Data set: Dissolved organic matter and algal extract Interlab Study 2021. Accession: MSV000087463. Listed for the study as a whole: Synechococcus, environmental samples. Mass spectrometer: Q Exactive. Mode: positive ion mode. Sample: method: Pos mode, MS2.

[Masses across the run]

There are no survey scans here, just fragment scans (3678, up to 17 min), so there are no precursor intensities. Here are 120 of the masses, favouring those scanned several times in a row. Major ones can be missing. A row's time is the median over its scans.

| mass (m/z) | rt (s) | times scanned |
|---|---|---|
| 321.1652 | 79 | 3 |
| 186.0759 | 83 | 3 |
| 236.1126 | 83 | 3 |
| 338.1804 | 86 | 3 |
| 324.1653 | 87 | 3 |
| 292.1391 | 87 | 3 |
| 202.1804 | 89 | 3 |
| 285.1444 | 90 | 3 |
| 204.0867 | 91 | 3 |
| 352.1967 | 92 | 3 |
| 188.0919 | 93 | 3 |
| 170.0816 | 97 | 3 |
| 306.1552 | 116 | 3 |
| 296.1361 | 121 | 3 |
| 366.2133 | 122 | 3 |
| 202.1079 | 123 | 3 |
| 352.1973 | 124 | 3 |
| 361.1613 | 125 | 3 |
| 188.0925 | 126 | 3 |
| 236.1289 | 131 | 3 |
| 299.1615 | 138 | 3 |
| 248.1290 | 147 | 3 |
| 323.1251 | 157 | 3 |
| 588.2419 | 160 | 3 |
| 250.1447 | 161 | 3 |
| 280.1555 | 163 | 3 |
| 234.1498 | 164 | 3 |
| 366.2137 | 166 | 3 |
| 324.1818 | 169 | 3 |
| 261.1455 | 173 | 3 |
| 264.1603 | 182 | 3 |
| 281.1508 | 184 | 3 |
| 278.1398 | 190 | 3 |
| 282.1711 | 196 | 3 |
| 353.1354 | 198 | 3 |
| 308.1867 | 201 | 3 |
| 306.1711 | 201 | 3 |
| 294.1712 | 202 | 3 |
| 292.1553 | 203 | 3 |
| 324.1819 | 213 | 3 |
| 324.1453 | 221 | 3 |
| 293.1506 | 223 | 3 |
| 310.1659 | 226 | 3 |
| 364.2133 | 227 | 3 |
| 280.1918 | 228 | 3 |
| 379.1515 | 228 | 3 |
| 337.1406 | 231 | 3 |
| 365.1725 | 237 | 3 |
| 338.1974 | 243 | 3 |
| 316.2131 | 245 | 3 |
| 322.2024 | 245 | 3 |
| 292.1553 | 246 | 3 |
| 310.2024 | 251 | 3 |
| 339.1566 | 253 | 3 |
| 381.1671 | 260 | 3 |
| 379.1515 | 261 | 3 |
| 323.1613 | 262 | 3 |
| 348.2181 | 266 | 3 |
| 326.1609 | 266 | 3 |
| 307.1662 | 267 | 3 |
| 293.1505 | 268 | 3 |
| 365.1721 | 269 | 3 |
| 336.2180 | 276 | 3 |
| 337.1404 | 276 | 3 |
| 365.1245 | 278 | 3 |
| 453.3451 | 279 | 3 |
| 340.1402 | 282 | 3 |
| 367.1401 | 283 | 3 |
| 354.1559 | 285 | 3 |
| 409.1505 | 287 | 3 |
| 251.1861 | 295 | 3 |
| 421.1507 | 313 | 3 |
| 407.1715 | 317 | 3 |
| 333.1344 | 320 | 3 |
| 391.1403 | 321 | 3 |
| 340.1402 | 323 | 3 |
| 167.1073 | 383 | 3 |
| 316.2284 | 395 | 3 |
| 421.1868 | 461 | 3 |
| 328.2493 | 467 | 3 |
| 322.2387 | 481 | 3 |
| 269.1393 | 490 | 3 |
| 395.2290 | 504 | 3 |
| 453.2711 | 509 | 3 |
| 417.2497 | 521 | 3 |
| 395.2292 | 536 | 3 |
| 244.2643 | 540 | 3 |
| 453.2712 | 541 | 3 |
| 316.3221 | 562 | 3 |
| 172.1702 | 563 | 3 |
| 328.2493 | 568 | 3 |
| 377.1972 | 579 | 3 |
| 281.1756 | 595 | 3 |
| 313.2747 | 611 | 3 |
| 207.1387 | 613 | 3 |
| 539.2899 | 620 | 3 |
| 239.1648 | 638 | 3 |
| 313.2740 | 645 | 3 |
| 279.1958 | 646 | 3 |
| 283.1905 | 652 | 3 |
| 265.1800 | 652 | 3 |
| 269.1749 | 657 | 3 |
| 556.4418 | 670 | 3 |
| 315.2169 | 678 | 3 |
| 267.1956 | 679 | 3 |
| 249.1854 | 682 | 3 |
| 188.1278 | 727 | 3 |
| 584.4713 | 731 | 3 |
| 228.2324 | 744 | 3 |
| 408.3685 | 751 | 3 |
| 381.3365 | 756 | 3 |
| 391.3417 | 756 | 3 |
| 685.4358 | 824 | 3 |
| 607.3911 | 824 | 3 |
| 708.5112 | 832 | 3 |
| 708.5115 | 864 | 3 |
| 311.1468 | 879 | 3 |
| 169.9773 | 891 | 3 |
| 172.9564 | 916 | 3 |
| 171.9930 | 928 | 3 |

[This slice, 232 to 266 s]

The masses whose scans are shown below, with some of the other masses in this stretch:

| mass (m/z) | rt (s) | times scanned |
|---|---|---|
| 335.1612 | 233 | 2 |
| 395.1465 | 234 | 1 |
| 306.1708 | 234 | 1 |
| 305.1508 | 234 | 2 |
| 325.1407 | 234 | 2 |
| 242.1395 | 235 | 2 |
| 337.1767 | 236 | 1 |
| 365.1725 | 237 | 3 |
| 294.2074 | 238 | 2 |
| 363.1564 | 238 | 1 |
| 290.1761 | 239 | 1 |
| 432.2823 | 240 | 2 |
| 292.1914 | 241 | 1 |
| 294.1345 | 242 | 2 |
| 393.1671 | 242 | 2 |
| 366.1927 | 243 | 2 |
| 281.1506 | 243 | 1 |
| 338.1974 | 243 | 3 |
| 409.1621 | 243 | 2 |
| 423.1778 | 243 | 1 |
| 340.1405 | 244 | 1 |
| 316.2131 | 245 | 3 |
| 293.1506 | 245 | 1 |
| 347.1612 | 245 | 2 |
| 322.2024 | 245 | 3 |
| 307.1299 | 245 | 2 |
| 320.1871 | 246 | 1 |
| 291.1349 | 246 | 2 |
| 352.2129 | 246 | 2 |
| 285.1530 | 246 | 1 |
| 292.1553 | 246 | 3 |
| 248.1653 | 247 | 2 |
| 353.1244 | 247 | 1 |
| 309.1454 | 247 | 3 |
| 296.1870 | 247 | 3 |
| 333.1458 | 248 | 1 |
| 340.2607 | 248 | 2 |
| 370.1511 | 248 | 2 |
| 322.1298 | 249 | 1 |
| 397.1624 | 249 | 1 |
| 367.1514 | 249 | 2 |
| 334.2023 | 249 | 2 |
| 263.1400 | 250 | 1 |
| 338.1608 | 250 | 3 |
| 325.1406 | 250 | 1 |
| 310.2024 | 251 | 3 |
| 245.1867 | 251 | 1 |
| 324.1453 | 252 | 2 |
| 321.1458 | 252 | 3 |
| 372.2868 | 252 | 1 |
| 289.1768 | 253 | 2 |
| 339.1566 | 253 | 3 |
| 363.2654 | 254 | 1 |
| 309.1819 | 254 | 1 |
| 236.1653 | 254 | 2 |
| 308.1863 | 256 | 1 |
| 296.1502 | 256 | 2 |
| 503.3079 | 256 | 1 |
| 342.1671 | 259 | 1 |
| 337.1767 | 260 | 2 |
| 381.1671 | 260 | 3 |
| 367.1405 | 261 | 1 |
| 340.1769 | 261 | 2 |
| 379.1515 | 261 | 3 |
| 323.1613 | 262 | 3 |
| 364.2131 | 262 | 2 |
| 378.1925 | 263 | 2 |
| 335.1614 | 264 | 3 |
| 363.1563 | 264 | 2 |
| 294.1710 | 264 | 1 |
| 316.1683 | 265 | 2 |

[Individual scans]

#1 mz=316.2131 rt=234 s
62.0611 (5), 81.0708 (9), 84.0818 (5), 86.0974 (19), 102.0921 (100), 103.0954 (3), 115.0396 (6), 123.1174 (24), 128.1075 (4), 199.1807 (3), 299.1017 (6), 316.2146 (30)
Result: Ion C16H30NO5+, likely [M+H]+ of C16H29NO5; structure open. Likely class: Fatty Acyls.
Structure candidates for C16H29NO5 [M+H]+, most likely first: COC(=O)CCC(=O)OCCN1C(C)(C)CC(O)CC1(C)C (10%); CC1(C)CC(OC(=O)CCCC(=O)O)CC(C)(C)N1CCO (in silico) (4%); COC(=O)CCC(=O)OC1CC(C)(C)N(CCO)C(C)(C)C1 (in silico) (4%); none of these (82%)
Fragment ions: 62.0611 = C2H8NO+; 81.0708 = C6H9+; 84.0818 = C5H10N+; 86.0974 = C5H12N+; 102.0921 = C5H12NO+; 115.0396 = C5H7O3+; 123.1174 = C9H15+; 128.1075 = C7H14NO+; 316.2146 = C16H30NO5+ precursor

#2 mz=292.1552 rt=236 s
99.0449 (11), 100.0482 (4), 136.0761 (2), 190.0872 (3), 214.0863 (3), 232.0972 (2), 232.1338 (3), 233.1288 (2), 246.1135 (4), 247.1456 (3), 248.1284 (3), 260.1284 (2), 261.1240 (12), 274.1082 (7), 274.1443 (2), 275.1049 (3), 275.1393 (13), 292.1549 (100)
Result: Best ion formula, uncertain: C16H22NO4+.
Fragment ions: 99.0449 = C5H7O2+; 136.0761 = C8H10NO+; 190.0872 = C11H12NO2+; 214.0863 = C13H12NO2+; 232.0972 = C13H14NO3+ (loss of C3H8O); 232.1338 = C14H18NO2+ (loss of C2H4O2); 246.1135 = C14H16NO3+ (loss of C2H6O); 248.1284 = C14H18NO3+ (loss of C2H4O); 260.1284 = C15H18NO3+ (loss of CH4O); 274.1443 = C16H20NO3+ (loss of H2O); 292.1549 = C16H22NO4+ precursor

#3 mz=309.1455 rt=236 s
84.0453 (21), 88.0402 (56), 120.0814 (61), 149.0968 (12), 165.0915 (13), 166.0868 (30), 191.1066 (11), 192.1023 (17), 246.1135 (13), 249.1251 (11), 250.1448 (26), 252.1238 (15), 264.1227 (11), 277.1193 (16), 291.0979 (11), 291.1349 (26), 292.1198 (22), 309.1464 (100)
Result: Ion formula C15H21N2O5+; adduct and structure open.
Fragment ions: 84.0453 = C4H6NO+; 88.0402 = C3H6NO2+; 120.0814 = C8H10N+; 149.0968 = C10H13O+; 165.0915 = C10H13O2+; 166.0868 = C9H12NO2+; 191.1066 = C12H15O2+; 192.1023 = C11H14NO2+; 246.1135 = C14H16NO3+ (loss of CH5NO2); 249.1251 = C13H17N2O3+ (loss of C2H4O2); 250.1448 = C14H20NO3+ (loss of CHNO2); 252.1238 = C13H18NO4+ (loss of C2H3NO); 264.1227 = C14H18NO4+ (loss of CH3NO); 277.1193 = C14H17N2O4+ (loss of CH4O); 291.1349 = C15H19N2O4+ (loss of H2O); 292.1198 = C15H18NO5+ (loss of NH3); 309.1464 = C15H21N2O5+ precursor

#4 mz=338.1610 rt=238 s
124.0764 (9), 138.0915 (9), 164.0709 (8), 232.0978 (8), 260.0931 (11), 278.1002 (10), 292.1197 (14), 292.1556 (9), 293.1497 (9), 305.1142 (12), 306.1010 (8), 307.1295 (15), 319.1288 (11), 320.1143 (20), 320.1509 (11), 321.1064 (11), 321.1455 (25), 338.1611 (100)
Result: Best ion formula, uncertain: C17H24NO6+. A better scan would help confirm this.
Fragment ions: 124.0764 = C7H10NO+; 138.0915 = C8H12NO+; 164.0709 = C9H10NO2+; 232.0978 = C13H14NO3+; 260.0931 = C14H14NO4+; 292.1197 = C15H18NO5+ (loss of C2H6O); 292.1556 = C16H22NO4+ (loss of CH2O2); 320.1509 = C17H22NO5+ (loss of H2O); 338.1611 = C17H24NO6+ precursor

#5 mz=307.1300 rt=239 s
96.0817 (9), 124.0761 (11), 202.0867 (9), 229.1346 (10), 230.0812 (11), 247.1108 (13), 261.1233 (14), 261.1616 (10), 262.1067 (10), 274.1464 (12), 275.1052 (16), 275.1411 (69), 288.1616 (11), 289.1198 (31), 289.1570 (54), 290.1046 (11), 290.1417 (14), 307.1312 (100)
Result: Best ion formula, uncertain: C15H19N2O5+. A better scan would help confirm this.

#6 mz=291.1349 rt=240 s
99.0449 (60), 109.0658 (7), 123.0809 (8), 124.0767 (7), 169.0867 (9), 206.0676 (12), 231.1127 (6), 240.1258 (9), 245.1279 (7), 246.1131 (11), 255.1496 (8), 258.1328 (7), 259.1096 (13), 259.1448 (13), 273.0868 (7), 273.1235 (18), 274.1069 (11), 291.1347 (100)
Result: Ion formula C15H19N2O4+; adduct and structure open.
Fragment ions: 99.0449 = C5H7O2+; 109.0658 = C7H9O+; 124.0767 = C7H10NO+; 169.0867 = C9H13O3+; 231.1127 = C13H15N2O2+ (loss of C2H4O2); 245.1279 = C14H17N2O2+ (loss of CH2O2); 246.1131 = C14H16NO3+ (loss of CH3NO); 259.1096 = C14H15N2O3+ (loss of CH4O); 273.1235 = C15H17N2O3+ (loss of H2O); 274.1069 = C15H16NO4+ (loss of NH3); 291.1347 = C15H19N2O4+ precursor

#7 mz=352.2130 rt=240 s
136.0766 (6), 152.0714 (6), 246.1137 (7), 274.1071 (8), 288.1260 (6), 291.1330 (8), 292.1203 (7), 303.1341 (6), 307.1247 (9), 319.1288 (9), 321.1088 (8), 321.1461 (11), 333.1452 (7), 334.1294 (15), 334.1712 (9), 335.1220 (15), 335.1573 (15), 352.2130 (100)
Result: Best ion formula, uncertain: C19H30NO5+.

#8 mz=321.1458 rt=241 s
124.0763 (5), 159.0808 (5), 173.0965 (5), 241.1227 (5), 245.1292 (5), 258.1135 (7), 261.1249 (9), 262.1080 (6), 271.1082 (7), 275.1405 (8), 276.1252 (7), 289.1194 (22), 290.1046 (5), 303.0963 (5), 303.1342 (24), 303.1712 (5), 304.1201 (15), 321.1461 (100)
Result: Ion formula C16H21N2O5+; adduct and structure open.
Fragment ions: 124.0763 = C7H10NO+; 159.0808 = C11H11O+; 173.0965 = C12H13O+; 245.1292 = C14H17N2O2+ (loss of C2H4O3); 258.1135 = C15H16NO3+ (loss of CH5NO2); 261.1249 = C14H17N2O3+ (loss of C2H4O2); 262.1080 = C14H16NO4+ (loss of C2H5NO); 271.1082 = C15H15N2O3+; 275.1405 = C15H19N2O3+ (loss of CH2O2); 276.1252 = C15H18NO4+ (loss of CH3NO); 289.1194 = C15H17N2O4+ (loss of CH4O); 290.1046 = C15H16NO5+ (loss of CH5N); 303.1342 = C16H19N2O4+ (loss of H2O); 304.1201 = C16H18NO5+ (loss of NH3); 321.1461 = C16H21N2O5+ precursor

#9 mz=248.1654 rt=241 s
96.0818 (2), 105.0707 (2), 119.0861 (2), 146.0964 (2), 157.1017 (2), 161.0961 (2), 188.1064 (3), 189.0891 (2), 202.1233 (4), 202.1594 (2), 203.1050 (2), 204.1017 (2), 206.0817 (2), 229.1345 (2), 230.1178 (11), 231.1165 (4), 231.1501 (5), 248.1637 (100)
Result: Ion formula C15H22NO2+; adduct and structure open.

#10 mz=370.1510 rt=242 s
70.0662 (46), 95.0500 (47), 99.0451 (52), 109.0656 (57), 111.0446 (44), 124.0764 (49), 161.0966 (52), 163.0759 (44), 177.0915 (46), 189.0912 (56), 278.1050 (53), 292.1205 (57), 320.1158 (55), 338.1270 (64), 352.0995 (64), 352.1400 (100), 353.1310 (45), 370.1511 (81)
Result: Best ion formula, uncertain: C17H24NO8+.
Fragment ions: 70.0662 = C4H8N+; 95.0500 = C6H7O+; 99.0451 = C5H7O2+; 109.0656 = C7H9O+; 111.0446 = C6H7O2+; 124.0764 = C7H10NO+; 161.0966 = C11H13O+; 163.0759 = C10H11O2+; 177.0915 = C11H13O2+; 189.0912 = C12H13O2+; 278.1050 = C14H16NO5+ (loss of C3H8O3); 292.1205 = C15H18NO5+ (loss of C2H6O3); 320.1158 = C16H18NO6+; 338.1270 = C16H20NO7+ (loss of CH4O); 352.1400 = C17H22NO7+ (loss of H2O); 370.1511 = C17H24NO8+ precursor

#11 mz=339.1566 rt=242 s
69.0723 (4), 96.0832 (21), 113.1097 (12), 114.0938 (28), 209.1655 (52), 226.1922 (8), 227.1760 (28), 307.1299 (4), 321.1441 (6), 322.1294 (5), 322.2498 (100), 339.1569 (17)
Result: Ion formula C16H23N2O6+; adduct and structure open. A better scan would help confirm this. Much of the strong signal is not assigned to this ion.

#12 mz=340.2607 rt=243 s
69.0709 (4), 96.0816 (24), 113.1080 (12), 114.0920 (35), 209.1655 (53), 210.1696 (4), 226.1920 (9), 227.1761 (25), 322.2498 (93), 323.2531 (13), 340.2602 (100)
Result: [M+H]+ of C18H33N3O3, probably O=C1CCCCCNC(=O)CCCCCNC(=O)CCCCCN1. Likely class: Lactams.
Structure candidates for C18H33N3O3 [M+H]+, most likely first: O=C1CCCCCNC(=O)CCCCCNC(=O)CCCCCN1 (75%); none of these (25%)
Fragment ions: 69.0709 = C5H9+; 96.0816 = C6H10N+; 113.1080 = C6H13N2+; 114.0920 = C6H12NO+; 209.1655 = C12H21N2O+; 226.1920 = C12H24N3O+; 227.1761 = C12H23N2O2+; 322.2498 = C18H32N3O2+ (loss of H2O); 340.2602 = C18H34N3O3+ precursor

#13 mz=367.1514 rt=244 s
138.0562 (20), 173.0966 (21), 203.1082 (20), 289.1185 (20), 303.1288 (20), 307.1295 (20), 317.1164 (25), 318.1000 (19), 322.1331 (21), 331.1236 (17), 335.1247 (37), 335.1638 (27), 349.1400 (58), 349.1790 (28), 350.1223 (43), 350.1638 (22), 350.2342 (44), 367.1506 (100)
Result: Best ion formula, uncertain: C17H23N2O7+.
Fragment ions: 138.0562 = C7H8NO2+; 173.0966 = C12H13O+; 203.1082 = C13H15O2+; 289.1185 = C15H17N2O4+ (loss of C2H6O3); 307.1295 = C15H19N2O5+ (loss of C2H4O2); 317.1164 = C16H17N2O5+; 318.1000 = C16H16NO6+; 335.1247 = C16H19N2O6+ (loss of CH4O); 349.1400 = C17H21N2O6+ (loss of H2O); 367.1506 = C17H23N2O7+ precursor

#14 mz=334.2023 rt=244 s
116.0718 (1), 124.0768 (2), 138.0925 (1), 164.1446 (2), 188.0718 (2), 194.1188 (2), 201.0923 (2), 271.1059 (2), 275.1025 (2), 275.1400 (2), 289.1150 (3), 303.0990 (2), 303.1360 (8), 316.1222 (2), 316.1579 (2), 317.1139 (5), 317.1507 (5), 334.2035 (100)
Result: Best ion formula, uncertain: C19H28NO4+.
Structure candidates for C19H27NO4 [M+H]+, most likely first: Drotebanol, COc1ccc2c(c1OC)C13CCN(C)C(C2)C1(O)CCC(O)C3 (31%); C=C1CCC2C(CN3CCOCC3)C(=O)OC2C2C1CC1OC12C (5%); CC1=C2CC3OC3(C)C2C2OC(=O)C(CN3CCOCC3)C2CC1 (4%); none of these (60%)
Fragment ions: 116.0718 = C5H10NO2+; 124.0768 = C7H10NO+; 138.0925 = C8H12NO+; 164.1446 = C11H18N+; 188.0718 = C11H10NO2+; 194.1188 = C11H16NO2+; 201.0923 = C13H13O2+; 334.2035 = C19H28NO4+ precursor

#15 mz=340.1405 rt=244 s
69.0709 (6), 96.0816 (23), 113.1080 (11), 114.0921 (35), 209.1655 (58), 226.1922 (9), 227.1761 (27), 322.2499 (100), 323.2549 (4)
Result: Fragments with one fitting formula: 113.1080 C6H13N2+, 96.0816 C6H10N+, 69.0709 C5H9+.

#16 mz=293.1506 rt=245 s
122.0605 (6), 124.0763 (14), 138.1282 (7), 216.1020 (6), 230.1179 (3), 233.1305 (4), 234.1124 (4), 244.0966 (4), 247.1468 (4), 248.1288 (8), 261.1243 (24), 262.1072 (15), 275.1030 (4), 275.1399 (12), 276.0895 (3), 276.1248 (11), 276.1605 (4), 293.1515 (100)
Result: Ion formula C15H21N2O4+; adduct and structure open.
Fragment ions: 122.0605 = C7H8NO+; 124.0763 = C7H10NO+; 138.1282 = C9H16N+; 216.1020 = C13H14NO2+ (loss of C2H7NO2); 230.1179 = C14H16NO2+ (loss of CH5NO2); 233.1305 = C13H17N2O2+ (loss of C2H4O2); 234.1124 = C13H16NO3+ (loss of C2H5NO); 244.0966 = C14H14NO3+; 247.1468 = C14H19N2O2+ (loss of CH2O2); 248.1288 = C14H18NO3+ (loss of CH3NO); 261.1243 = C14H17N2O3+ (loss of CH4O); 262.1072 = C14H16NO4+ (loss of CH5N); 275.1399 = C15H19N2O3+ (loss of H2O); 276.1248 = C15H18NO4+ (loss of NH3); 293.1515 = C15H21N2O4+ precursor

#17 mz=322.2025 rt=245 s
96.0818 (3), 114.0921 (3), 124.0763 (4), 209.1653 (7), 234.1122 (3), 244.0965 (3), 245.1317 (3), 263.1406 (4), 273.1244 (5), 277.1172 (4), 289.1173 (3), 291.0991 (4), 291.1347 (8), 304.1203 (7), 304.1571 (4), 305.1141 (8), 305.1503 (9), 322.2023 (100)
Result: Best ion formula, uncertain: C18H28NO4+. A better scan would help confirm this.

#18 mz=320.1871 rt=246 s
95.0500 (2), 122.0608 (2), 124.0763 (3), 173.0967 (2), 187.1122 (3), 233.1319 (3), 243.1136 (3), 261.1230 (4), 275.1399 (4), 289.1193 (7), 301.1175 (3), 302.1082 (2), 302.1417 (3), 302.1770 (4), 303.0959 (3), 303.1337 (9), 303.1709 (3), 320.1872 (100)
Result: Best ion formula, uncertain: C18H26NO4+. A better scan would help confirm this.
Fragment ions: 95.0500 = C6H7O+; 173.0967 = C12H13O+; 187.1122 = C13H15O+; 302.1770 = C18H24NO3+ (loss of H2O); 320.1872 = C18H26NO4+ precursor

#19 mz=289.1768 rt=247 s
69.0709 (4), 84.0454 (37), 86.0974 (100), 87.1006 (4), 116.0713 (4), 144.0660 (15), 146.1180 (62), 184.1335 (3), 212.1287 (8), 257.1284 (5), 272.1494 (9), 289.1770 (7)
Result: Ion C13H25N2O5+, likely [M+H]+ of C13H24N2O5; structure open. Likely class: Carboxylic acids and derivatives.
Structure candidates for C13H24N2O5 [M+H]+, most likely first: COC(=O)C(N)CCC(=O)NC(CC(C)C)C(=O)OC (in silico) (13%); none of these (87%)
Fragment ions: 84.0454 = C4H6NO+; 86.0974 = C5H12N+; 116.0713 = C5H10NO2+; 144.0660 = C6H10NO3+; 146.1180 = C7H16NO2+; 212.1287 = C11H18NO3+ (loss of C2H7NO2); 272.1494 = C13H22NO5+ (loss of NH3); 289.1770 = C13H25N2O5+ precursor

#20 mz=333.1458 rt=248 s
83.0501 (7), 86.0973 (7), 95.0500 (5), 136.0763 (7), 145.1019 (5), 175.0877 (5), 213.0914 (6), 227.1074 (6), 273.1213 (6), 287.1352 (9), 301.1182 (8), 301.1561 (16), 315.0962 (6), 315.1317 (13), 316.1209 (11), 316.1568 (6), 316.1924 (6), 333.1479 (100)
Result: Neutral losses: NH3 to 316.1209. Fragments with one fitting formula: 145.1019 C11H13+, 95.0500 C6H7O+, 86.0973 C5H12N+, 83.0501 C5H7O+. Often a marker: 86.0973 (leucine or isoleucine immonium); isomers are possible.

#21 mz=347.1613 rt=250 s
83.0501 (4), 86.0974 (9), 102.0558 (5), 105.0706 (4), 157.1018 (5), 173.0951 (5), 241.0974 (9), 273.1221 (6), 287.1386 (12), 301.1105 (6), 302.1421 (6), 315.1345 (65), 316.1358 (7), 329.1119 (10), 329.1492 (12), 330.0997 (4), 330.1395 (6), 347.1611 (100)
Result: Best ion formula, uncertain: C18H23N2O5+.
Fragment ions: 83.0501 = C5H7O+; 86.0974 = C5H12N+; 102.0558 = C4H8NO2+; 105.0706 = C8H9+; 157.1018 = C12H13+; 241.0974 = C14H13N2O2+; 287.1386 = C16H19N2O3+ (loss of C2H4O2); 302.1421 = C17H20NO4+ (loss of CH3NO); 315.1345 = C17H19N2O4+ (loss of CH4O); 329.1492 = C18H21N2O4+ (loss of H2O); 347.1611 = C18H23N2O5+ precursor

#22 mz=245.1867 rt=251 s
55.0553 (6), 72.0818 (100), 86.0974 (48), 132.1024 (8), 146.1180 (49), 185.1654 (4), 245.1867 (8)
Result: Ion C12H25N2O3+, likely [M+H]+ of C12H24N2O3; structure open.
Fragment ions: 55.0553 = C4H7+; 72.0818 = C4H10N+; 86.0974 = C5H12N+; 132.1024 = C6H14NO2+; 146.1180 = C7H16NO2+ (loss of C5H9NO); 185.1654 = C10H21N2O+ (loss of C2H4O2); 245.1867 = C12H25N2O3+ precursor

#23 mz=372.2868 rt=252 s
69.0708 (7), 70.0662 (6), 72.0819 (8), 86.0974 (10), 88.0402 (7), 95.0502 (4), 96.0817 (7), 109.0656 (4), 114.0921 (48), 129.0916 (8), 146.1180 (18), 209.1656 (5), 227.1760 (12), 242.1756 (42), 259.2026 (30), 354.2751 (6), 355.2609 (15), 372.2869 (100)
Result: Ion C19H38N3O4+, likely [M+H]+ of C19H37N3O4; structure open.
Fragment ions: 69.0708 = C5H9+; 70.0662 = C4H8N+; 72.0819 = C4H10N+; 86.0974 = C5H12N+; 88.0402 = C3H6NO2+; 95.0502 = C6H7O+; 96.0817 = C6H10N+; 109.0656 = C7H9O+; 114.0921 = C6H12NO+; 129.0916 = C7H13O2+; 146.1180 = C7H16NO2+; 209.1656 = C12H21N2O+; 227.1760 = C12H23N2O2+; 242.1756 = C13H24NO3+; 259.2026 = C13H27N2O3+; 354.2751 = C19H36N3O3+ (loss of H2O); 355.2609 = C19H35N2O4+ (loss of NH3); 372.2869 = C19H38N3O4+ precursor

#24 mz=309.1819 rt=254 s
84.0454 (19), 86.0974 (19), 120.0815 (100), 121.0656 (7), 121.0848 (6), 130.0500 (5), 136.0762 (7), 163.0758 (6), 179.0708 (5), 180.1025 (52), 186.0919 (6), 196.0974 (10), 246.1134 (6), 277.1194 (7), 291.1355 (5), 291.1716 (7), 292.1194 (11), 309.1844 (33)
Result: Ion C16H25N2O4+, likely [M+H]+ of C16H24N2O4; structure open. Likely class: Carboxylic acids and derivatives.
Fragment ions: 84.0454 = C4H6NO+; 86.0974 = C5H12N+; 120.0815 = C8H10N+; 121.0656 = C8H9O+; 130.0500 = C5H8NO3+; 136.0762 = C8H10NO+; 163.0758 = C10H11O2+; 179.0708 = C10H11O3+; 180.1025 = C10H14NO2+; 196.0974 = C10H14NO3+; 246.1134 = C14H16NO3+; 291.1716 = C16H23N2O3+ (loss of H2O); 309.1844 = C16H25N2O4+ precursor

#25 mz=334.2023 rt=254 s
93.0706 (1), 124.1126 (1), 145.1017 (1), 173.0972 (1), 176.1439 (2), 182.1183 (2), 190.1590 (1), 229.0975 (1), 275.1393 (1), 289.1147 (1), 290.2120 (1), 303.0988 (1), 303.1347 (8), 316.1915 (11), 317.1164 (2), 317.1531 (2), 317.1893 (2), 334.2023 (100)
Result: Ion formula C19H28NO4+; adduct and structure open.
Fragment ions: 93.0706 = C7H9+; 124.1126 = C8H14N+; 145.1017 = C11H13+; 173.0972 = C12H13O+; 176.1439 = C12H18N+; 182.1183 = C10H16NO2+; 190.1590 = C13H20N+; 290.2120 = C18H28NO2+ (loss of CO2); 316.1915 = C19H26NO3+ (loss of H2O); 334.2023 = C19H28NO4+ precursor

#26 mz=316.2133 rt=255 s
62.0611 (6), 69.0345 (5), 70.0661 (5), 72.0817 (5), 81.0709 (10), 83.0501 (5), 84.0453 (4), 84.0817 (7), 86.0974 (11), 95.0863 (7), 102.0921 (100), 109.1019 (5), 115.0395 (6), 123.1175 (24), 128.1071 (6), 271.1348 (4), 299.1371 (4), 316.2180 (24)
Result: Ion C16H30NO5+, likely [M+H]+ of C16H29NO5; structure open. Likely class: Fatty Acyls.
Structure candidates for C16H29NO5 [M+H]+, most likely first: COC(=O)CCC(=O)OCCN1C(C)(C)CC(O)CC1(C)C (10%); CC1(C)CC(OC(=O)CCCC(=O)O)CC(C)(C)N1CCO (in silico) (4%); COC(=O)CCC(=O)OC1CC(C)(C)N(CCO)C(C)(C)C1 (in silico) (4%); none of these (82%)
Fragment ions: 62.0611 = C2H8NO+; 69.0345 = C4H5O+; 70.0661 = C4H8N+; 72.0817 = C4H10N+; 81.0709 = C6H9+; 83.0501 = C5H7O+; 84.0453 = C4H6NO+; 84.0817 = C5H10N+; 86.0974 = C5H12N+; 95.0863 = C7H11+; 102.0921 = C5H12NO+; 109.1019 = C8H13+; 115.0395 = C5H7O3+; 123.1175 = C9H15+; 128.1071 = C7H14NO+

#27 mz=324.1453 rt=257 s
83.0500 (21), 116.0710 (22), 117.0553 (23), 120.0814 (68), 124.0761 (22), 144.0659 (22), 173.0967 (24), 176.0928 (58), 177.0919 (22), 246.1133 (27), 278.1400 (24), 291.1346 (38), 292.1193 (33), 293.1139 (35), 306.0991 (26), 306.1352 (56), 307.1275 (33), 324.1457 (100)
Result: Ion C16H22NO6+, likely [M+H]+ of C16H21NO6; structure open.
Fragment ions: 83.0500 = C5H7O+; 116.0710 = C5H10NO2+; 117.0553 = C5H9O3+; 120.0814 = C8H10N+; 124.0761 = C7H10NO+; 144.0659 = C6H10NO3+; 173.0967 = C12H13O+; 176.0928 = C7H14NO4+; 177.0919 = C11H13O2+; 246.1133 = C14H16NO3+ (loss of C2H6O3); 278.1400 = C15H20NO4+ (loss of CH2O2); 292.1193 = C15H18NO5+ (loss of CH4O); 306.1352 = C16H20NO5+ (loss of H2O); 324.1457 = C16H22NO6+ precursor

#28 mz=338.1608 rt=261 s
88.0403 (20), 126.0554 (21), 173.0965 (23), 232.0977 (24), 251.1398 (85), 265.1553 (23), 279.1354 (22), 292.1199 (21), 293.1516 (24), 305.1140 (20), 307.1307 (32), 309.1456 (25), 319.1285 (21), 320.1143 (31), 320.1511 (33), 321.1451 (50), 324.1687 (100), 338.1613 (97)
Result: Best ion formula, uncertain: C17H24NO6+.

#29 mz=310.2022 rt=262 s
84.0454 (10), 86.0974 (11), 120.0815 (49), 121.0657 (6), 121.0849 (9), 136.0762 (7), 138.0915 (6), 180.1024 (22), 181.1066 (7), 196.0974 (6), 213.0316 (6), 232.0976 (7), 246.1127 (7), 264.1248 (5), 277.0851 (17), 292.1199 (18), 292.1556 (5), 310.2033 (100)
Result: Ion formula C17H28NO4+; adduct and structure open.
Fragment ions: 84.0454 = C4H6NO+; 86.0974 = C5H12N+; 120.0815 = C8H10N+; 121.0657 = C8H9O+; 136.0762 = C8H10NO+; 138.0915 = C8H12NO+; 180.1024 = C10H14NO2+; 196.0974 = C10H14NO3+; 310.2033 = C17H28NO4+ precursor

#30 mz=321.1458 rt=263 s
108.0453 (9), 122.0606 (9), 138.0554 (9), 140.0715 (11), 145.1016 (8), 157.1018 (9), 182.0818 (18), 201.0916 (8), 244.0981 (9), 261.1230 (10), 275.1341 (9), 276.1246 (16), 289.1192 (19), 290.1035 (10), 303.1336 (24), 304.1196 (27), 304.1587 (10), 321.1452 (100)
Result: Ion C16H21N2O5+, likely [M+H]+ of C16H20N2O5; structure open.
Fragment ions: 108.0453 = C6H6NO+; 122.0606 = C7H8NO+; 138.0554 = C7H8NO2+; 140.0715 = C7H10NO2+; 145.1016 = C11H13+; 157.1018 = C12H13+; 182.0818 = C9H12NO3+; 201.0916 = C13H13O2+; 244.0981 = C14H14NO3+ (loss of C2H7NO2); 261.1230 = C14H17N2O3+ (loss of C2H4O2); 276.1246 = C15H18NO4+ (loss of CH3NO); 289.1192 = C15H17N2O4+ (loss of CH4O); 290.1035 = C15H16NO5+ (loss of CH5N); 303.1336 = C16H19N2O4+ (loss of H2O); 304.1196 = C16H18NO5+ (loss of NH3); 321.1452 = C16H21N2O5+ precursor

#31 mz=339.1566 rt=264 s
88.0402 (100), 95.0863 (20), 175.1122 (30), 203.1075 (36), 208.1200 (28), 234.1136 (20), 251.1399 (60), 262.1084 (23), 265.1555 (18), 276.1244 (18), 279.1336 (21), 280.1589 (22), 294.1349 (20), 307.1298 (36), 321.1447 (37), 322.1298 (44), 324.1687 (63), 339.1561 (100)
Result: Ion formula C16H23N2O6+; adduct and structure open.
Fragment ions: 88.0402 = C3H6NO2+; 95.0863 = C7H11+; 175.1122 = C12H15O+; 203.1075 = C13H15O2+; 208.1200 = C8H18NO5+; 234.1136 = C13H16NO3+; 251.1399 = C13H19N2O3+ (loss of C3H4O3); 262.1084 = C14H16NO4+ (loss of C2H7NO2); 265.1555 = C14H21N2O3+ (loss of C2H2O3); 276.1244 = C15H18NO4+ (loss of CH5NO2); 279.1336 = C14H19N2O4+ (loss of C2H4O2); 294.1349 = C15H20NO5+ (loss of CH3NO); 307.1298 = C15H19N2O5+ (loss of CH4O); 321.1447 = C16H21N2O5+ (loss of H2O); 322.1298 = C16H20NO6+ (loss of NH3); 339.1561 = C16H23N2O6+ precursor

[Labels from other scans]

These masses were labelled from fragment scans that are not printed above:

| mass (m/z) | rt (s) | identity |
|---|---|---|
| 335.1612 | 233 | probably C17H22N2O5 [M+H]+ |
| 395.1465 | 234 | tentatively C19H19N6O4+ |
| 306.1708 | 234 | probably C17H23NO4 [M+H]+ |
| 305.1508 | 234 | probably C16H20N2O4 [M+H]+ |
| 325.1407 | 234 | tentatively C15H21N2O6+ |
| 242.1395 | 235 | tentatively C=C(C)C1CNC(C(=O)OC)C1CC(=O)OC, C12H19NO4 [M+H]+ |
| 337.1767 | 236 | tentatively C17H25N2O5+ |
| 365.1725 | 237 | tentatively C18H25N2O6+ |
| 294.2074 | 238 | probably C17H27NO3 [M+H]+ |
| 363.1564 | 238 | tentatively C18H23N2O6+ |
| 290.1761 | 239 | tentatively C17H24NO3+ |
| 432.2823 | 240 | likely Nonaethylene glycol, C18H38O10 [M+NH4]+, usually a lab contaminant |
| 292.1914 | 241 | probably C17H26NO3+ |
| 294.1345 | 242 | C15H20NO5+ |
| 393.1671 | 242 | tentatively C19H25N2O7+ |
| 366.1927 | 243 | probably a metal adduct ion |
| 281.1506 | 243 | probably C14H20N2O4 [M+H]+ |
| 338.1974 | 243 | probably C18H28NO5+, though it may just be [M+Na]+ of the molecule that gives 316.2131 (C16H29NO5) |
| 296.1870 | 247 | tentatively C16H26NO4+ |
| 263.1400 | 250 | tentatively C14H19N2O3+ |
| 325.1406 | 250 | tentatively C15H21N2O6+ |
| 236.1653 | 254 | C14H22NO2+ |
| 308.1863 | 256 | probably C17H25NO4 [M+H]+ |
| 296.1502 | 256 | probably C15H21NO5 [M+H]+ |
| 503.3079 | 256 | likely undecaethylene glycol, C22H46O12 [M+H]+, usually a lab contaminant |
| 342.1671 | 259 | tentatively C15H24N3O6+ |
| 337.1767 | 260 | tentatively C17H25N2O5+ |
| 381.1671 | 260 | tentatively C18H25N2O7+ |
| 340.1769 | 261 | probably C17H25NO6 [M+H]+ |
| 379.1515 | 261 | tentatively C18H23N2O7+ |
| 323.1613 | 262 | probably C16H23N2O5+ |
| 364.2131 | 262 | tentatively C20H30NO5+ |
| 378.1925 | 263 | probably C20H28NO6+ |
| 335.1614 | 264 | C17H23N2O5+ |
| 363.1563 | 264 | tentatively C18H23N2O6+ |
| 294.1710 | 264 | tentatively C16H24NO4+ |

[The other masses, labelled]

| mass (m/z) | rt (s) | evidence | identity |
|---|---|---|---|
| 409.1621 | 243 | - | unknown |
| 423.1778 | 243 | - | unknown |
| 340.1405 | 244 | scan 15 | unknown |
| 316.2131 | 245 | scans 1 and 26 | probably C16H29NO5 [M+H]+ |
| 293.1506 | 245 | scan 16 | C15H21N2O4+ |
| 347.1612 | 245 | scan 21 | tentatively C18H23N2O5+ |
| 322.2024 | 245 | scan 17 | tentatively C18H28NO4+ |
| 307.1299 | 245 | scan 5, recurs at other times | tentatively C15H19N2O5+ (perhaps background, or a peak's tail) |
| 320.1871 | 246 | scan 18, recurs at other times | tentatively C18H26NO4+ (perhaps background, or a peak's tail) |
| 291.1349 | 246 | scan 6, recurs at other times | C15H19N2O4+ (perhaps background, or a peak's tail) |
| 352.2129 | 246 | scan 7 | tentatively C19H30NO5+ |
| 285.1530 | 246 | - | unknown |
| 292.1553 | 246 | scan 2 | tentatively C16H22NO4+ |
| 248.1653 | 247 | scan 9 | probably C15H22NO2+ |
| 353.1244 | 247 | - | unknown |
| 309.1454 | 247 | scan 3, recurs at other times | C15H21N2O5+ (perhaps background, or a peak's tail) |
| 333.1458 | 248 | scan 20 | unknown |
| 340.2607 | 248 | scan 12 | likely O=C1CCCCCNC(=O)CCCCCNC(=O)CCCCCN1, C18H33N3O3 [M+H]+, usually a lab contaminant |
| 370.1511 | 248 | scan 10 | tentatively C17H24NO8+ |
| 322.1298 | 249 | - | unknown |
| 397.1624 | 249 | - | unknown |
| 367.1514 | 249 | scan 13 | tentatively C17H23N2O7+ |
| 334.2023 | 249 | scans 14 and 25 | tentatively C19H28NO4+ |
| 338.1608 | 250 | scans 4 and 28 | tentatively C17H24NO6+ |
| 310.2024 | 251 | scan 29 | C17H28NO4+ |
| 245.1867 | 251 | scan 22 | probably C12H24N2O3 [M+H]+ |
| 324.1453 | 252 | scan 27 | probably C16H21NO6 [M+H]+ |
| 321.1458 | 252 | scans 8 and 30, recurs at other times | probably C16H20N2O5 [M+H]+ (perhaps background, or a peak's tail) |
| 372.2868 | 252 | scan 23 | probably C19H37N3O4 [M+H]+ |
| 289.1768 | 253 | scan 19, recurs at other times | probably C13H24N2O5 [M+H]+ (perhaps background, or a peak's tail) |
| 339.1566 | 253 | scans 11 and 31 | probably C16H23N2O6+ (the spectrum may be mixed) |
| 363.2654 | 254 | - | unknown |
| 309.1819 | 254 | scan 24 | probably C16H24N2O4 [M+H]+ |
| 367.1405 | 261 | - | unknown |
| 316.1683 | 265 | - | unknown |